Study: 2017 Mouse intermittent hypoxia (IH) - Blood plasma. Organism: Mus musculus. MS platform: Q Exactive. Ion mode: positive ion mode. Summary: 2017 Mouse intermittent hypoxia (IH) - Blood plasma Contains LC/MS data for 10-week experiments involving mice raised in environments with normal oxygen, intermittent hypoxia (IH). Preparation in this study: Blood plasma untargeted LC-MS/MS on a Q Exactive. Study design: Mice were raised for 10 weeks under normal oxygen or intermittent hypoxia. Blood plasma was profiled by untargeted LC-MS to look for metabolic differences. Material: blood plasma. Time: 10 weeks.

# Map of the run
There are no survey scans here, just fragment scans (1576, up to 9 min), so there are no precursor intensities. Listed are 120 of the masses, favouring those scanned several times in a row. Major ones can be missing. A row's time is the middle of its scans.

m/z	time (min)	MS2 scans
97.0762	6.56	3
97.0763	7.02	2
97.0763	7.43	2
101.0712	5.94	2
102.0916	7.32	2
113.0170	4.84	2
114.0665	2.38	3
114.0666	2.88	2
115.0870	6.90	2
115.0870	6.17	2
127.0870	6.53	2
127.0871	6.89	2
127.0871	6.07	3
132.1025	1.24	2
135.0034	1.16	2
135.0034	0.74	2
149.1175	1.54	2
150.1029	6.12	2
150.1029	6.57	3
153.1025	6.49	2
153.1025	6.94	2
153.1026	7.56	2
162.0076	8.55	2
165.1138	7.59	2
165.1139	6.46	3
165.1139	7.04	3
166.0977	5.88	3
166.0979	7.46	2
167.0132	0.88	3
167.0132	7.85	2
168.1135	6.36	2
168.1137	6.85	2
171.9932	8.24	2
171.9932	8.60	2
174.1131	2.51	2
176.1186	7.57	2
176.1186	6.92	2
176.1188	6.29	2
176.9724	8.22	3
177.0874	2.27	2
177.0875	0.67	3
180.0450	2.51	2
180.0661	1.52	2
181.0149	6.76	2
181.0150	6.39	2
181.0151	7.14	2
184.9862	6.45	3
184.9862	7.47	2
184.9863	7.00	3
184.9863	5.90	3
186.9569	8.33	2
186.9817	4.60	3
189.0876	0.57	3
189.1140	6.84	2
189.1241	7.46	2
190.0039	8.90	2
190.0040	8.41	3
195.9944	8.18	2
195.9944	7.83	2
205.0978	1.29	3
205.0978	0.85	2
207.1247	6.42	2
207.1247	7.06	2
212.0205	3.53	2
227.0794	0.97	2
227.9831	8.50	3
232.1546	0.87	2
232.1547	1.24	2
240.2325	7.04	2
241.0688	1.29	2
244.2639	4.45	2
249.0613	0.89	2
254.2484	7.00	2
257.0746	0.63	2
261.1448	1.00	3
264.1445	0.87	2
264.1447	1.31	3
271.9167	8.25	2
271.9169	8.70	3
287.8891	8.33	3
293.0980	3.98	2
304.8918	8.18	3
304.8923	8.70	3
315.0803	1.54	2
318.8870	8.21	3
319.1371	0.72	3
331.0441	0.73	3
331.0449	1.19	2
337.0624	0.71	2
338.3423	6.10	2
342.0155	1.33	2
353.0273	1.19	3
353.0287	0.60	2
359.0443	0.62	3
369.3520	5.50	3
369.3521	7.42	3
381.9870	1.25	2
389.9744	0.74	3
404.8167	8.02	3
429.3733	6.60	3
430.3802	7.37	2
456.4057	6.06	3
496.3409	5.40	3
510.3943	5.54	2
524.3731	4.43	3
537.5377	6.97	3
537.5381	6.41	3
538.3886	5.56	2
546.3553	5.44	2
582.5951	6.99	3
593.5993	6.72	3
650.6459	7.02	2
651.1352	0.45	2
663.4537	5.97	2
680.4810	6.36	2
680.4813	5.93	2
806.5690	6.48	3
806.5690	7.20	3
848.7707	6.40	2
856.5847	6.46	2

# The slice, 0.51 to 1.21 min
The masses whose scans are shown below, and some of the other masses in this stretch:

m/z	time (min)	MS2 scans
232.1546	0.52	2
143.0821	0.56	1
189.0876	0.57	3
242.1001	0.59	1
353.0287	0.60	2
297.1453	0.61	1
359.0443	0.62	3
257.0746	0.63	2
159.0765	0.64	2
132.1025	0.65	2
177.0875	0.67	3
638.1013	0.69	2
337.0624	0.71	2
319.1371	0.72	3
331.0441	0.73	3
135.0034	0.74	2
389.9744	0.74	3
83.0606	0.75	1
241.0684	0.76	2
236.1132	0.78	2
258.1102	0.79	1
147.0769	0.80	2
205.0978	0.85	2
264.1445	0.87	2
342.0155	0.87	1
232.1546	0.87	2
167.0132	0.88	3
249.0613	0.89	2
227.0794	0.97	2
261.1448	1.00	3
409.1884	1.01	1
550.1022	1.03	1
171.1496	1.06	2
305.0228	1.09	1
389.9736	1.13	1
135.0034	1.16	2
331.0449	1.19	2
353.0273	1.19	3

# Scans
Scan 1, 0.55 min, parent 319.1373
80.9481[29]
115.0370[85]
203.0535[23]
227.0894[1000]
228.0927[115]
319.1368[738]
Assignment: C12H24NaO8+; most likely C12H24O8 as [M+Na]+. No structure assigned. (p = 0.93).
Fragment ions:
319.1368 precursor
227.0894 C9H16NaO5+ (loss of C3H8O3)
115.0370 C3H8NaO3+

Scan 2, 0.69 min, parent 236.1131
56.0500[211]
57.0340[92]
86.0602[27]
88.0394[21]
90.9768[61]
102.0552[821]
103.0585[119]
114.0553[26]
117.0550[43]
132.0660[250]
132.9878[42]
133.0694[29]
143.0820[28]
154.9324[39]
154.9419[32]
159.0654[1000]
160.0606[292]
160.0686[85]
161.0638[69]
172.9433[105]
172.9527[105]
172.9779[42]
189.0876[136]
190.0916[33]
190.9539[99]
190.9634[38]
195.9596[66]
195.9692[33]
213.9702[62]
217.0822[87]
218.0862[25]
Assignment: Composition C9H18NO6+; not identified further. (p = 1.00).
Fragment ions:
160.0606 C6H10NO4+ (loss of C3H8O2)
159.0654 C7H11O4+ (loss of C2H7NO2)
117.0550 C5H9O3+
57.0340 C3H5O+

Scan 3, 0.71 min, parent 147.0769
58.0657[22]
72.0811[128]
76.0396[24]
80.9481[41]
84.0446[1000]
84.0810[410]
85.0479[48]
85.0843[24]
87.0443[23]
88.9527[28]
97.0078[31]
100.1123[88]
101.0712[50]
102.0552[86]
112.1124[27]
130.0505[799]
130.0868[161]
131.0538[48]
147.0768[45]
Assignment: Glutamine, NC(=O)CCC(N)C(=O)O; C5H10N2O3, [M+H]+. No standard was run. (p = 0.94).
Possible structures for C5H10N2O3 [M+H]+ (probability):
94% Glutamine, NC(=O)CCC(N)C(=O)O
6% something else
Fragment ions:
147.0768 precursor
130.0505 C5H8NO3+ (loss of NH3)
102.0552 C4H8NO2+ (loss of CH3NO)
101.0712 C4H9N2O+ (loss of CH2O2)
84.0446 C4H6NO+ (loss of CH5NO2)
72.0811 C4H10N+ (loss of CHNO3)

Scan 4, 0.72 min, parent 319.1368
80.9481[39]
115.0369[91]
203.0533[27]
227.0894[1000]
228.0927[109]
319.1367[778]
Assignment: C12H24NaO8+; most likely C12H24O8 as [M+Na]+. No structure assigned. (p = 0.93).
Fragment ions:
319.1367 precursor
227.0894 C9H16NaO5+ (loss of C3H8O3)
115.0369 C3H8NaO3+

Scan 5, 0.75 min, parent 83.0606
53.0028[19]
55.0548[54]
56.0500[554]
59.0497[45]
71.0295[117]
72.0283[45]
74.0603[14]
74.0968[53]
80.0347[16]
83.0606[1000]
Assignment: C4H7N2+; most likely C4H6N2 as [M+H]+. No structure assigned. (p = 0.97).
Possible structures for C4H6N2 [M+H]+ (probability):
35% Fomepizole, Cc1cn[nH]c1
6% 4-methylimidazole, Cc1cnc[nH]1
59% something else
Fragment ions:
83.0606 precursor
56.0500 C3H6N+ (loss of HCN)

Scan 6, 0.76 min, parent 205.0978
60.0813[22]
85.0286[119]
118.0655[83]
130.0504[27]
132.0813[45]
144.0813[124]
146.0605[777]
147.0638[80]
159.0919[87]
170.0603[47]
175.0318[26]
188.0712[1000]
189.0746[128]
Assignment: [M+H]+, C11H12N2O2, NC(Cc1c[nH]c2ccccc12)C(=O)O, Tryptophan [level 2] Ambiguous: O=C(O)CNCc1c[nH]c2ccccc12 fits too.
Fragment ions:
188.0712 C11H10NO2+ (loss of NH3)
170.0603 C11H8NO+ (loss of H2O + NH3)
159.0919 C10H11N2+ (loss of CH2O2)
146.0605 C9H8NO+ (loss of C2H5NO)
144.0813 C10H10N+ (loss of CH3NO2)
132.0813 C9H10N+ (loss of C2H3NO2)
118.0655 C8H8N+ (loss of C3H5NO2)

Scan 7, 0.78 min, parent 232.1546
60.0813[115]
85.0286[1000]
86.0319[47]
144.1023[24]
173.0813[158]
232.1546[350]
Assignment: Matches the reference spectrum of CAR 4:0: C11H21NO4, ion [M+H]+.
Fragment ions:
232.1546 precursor
173.0813 C8H13O4+ (loss of C3H9N)
144.1023 C7H14NO2+ (loss of C4H8O2)
85.0286 C4H5O2+
60.0813 C3H10N+

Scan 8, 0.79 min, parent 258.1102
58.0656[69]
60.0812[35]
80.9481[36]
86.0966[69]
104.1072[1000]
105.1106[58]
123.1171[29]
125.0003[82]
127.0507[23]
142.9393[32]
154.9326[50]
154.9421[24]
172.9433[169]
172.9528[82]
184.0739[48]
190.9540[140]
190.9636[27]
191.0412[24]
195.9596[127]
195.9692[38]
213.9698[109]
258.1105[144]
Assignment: Composition C8H21NO6P+; not identified further. (p = 1.00).
Fragment ions:
258.1105 precursor
184.0739 C5H15NO4P+ (loss of C3H6O2)
125.0003 C2H6O4P+
104.1072 C5H14NO+
86.0966 C5H12N+
58.0656 C3H8N+

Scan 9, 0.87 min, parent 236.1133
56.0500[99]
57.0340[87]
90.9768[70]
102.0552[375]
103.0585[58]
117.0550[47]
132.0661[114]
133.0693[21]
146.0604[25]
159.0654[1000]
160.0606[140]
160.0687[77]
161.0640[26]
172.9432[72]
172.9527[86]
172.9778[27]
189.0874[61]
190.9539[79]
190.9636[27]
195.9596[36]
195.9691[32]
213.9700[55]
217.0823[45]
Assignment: Composition C9H18NO6+; not identified further. (p = 1.00).
Fragment ions:
160.0606 C6H10NO4+ (loss of C3H8O2)
159.0654 C7H11O4+ (loss of C2H7NO2)
117.0550 C5H9O3+
57.0340 C3H5O+

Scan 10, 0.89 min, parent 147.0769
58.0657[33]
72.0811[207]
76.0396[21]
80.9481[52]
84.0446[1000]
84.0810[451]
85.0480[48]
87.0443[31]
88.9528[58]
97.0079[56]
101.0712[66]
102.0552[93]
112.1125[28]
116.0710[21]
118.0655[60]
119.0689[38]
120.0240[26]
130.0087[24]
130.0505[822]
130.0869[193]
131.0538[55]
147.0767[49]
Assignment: Glutamine, NC(=O)CCC(N)C(=O)O; C5H10N2O3, [M+H]+. No standard was run. (p = 0.93).
Possible structures for C5H10N2O3 [M+H]+ (probability):
93% Glutamine, NC(=O)CCC(N)C(=O)O
7% something else
Fragment ions:
147.0767 precursor
130.0505 C5H8NO3+ (loss of NH3)
102.0552 C4H8NO2+ (loss of CH3NO)
101.0712 C4H9N2O+ (loss of CH2O2)
84.0446 C4H6NO+ (loss of CH5NO2)
72.0811 C4H10N+ (loss of CHNO3)

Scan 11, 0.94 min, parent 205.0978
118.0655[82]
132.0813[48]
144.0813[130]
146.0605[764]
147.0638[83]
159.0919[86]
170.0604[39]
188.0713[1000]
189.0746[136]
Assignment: Putatively Tryptophan (C11H12N2O2, [M+H]+): NC(Cc1c[nH]c2ccccc12)C(=O)O The spectrum does not separate it from O=C(O)CNCc1c[nH]c2ccccc12.
Fragment ions:
188.0713 C11H10NO2+ (loss of NH3)
170.0604 C11H8NO+ (loss of H2O + NH3)
159.0919 C10H11N2+ (loss of CH2O2)
146.0605 C9H8NO+ (loss of C2H5NO)
144.0813 C10H10N+ (loss of CH3NO2)
132.0813 C9H10N+ (loss of C2H3NO2)
118.0655 C8H8N+ (loss of C3H5NO2)

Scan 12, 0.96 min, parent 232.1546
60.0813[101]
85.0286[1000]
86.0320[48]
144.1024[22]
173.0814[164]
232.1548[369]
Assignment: [M+H]+ of CAR 4:0, C11H21NO4; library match, given at the level the spectrum supports.
Fragment ions:
232.1548 precursor
173.0814 C8H13O4+ (loss of C3H9N)
144.1024 C7H14NO2+ (loss of C4H8O2)
85.0286 C4H5O2+
60.0813 C3H10N+

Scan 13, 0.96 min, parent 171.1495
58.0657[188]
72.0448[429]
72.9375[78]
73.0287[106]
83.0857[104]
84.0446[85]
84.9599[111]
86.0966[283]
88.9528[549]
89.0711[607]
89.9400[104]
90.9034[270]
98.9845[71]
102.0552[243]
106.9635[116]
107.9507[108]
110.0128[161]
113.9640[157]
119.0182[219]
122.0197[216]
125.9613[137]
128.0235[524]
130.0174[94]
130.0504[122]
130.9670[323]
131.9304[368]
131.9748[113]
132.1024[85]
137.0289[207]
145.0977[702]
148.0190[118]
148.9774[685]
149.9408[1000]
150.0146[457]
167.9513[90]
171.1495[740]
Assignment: Tentative composition C9H19N2O+. Much of the strong signal is not assigned to this ion.

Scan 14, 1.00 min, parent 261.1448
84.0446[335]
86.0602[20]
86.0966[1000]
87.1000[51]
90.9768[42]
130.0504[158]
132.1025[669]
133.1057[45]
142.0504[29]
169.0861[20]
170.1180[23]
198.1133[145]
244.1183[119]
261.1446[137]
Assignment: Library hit: gamma-Glutamylleucine; C11H20N2O5; [M+H]+; CC(C)CC(N=C(O)CCC(N)C(=O)O)C(=O)O. No standard was run, so an isomer is possible.
Fragment ions:
261.1446 precursor
244.1183 C11H18NO5+ (loss of NH3)
198.1133 C10H16NO3+ (loss of CH5NO2)
170.1180 C9H16NO2+ (loss of C2H5NO3)
169.0861 C9H13O3+ (loss of C2H8N2O2)
142.0504 C6H8NO3+
132.1025 C6H14NO2+
130.0504 C5H8NO3+
86.0966 C5H12N+
86.0602 C4H8NO+
84.0446 C4H6NO+

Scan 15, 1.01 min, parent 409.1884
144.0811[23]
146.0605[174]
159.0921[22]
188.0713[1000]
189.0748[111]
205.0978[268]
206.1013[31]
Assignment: Composition C22H25N4O4+; not identified further. (p = 0.99). Likely class: Indoles and derivatives.
Fragment ions:
205.0978 C11H13N2O2+
188.0713 C11H10NO2+
146.0605 C9H8NO+

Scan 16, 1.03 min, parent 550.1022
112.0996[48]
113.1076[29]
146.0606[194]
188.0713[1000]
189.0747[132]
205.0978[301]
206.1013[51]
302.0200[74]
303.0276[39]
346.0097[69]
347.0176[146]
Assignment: Formula candidates: C16H28N3O14S2+, score 0.19.

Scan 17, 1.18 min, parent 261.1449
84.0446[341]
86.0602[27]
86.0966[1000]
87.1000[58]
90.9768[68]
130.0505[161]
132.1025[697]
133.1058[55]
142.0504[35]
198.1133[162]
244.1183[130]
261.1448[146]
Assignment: [M+H]+, C11H20N2O5, OC(CCC(N)C(=O)O)=NC(CC(C)C)C(=O)O, gamma-Glutamylleucine [level 2] Regioisomers cannot be ruled out by MS2.
Fragment ions:
261.1448 precursor
244.1183 C11H18NO5+ (loss of NH3)
198.1133 C10H16NO3+ (loss of CH5NO2)
142.0504 C6H8NO3+
132.1025 C6H14NO2+
130.0505 C5H8NO3+
86.0966 C5H12N+
86.0602 C4H8NO+
84.0446 C4H6NO+

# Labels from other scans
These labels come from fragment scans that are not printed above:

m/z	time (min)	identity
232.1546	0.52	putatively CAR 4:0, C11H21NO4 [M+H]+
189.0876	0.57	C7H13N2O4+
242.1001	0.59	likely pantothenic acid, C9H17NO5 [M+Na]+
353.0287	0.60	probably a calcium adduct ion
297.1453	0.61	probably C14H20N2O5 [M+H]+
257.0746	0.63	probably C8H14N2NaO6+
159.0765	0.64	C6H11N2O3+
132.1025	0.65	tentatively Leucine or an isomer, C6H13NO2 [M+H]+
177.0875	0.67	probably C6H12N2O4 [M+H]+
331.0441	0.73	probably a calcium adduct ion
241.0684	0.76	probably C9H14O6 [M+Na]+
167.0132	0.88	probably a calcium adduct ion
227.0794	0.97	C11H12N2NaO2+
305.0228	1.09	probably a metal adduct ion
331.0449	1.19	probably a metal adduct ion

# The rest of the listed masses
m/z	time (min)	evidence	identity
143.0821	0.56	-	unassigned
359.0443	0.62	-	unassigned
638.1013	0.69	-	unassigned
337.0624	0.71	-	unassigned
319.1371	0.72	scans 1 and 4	probably C12H24O8 [M+Na]+
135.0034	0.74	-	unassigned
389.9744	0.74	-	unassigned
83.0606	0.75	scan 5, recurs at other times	probably C4H6N2 [M+H]+ (perhaps background, or a peak's tail)
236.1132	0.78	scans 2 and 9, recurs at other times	C9H18NO6+ (perhaps background, or a peak's tail)
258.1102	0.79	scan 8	C8H21NO6P+
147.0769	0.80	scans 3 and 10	Glutamine, C5H10N2O3 [M+H]+
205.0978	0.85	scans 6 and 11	putatively Tryptophan or an isomer, C11H12N2O2 [M+H]+
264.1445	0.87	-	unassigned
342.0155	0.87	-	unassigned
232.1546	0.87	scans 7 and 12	putatively CAR 4:0, C11H21NO4 [M+H]+
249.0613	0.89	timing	probably [M+2Na-H]+ of the molecule that gives 205.0978 (putatively Tryptophan or an isomer)
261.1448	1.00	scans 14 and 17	putatively gamma-Glutamylleucine or an isomer, C11H20N2O5 [M+H]+
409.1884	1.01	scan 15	C22H25N4O4+
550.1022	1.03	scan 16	unassigned
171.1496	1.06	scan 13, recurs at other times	tentatively C9H19N2O+ (the spectrum may be mixed) (perhaps background, or a peak's tail)
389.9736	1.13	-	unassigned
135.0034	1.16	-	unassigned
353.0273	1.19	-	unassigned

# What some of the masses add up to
- At 0.85 min, 2 masses probably come from one molecule, putatively Tryptophan or an isomer (C11H12N2O2): 205.0978 [M+H]+ and 249.0613 [M+2Na-H]+.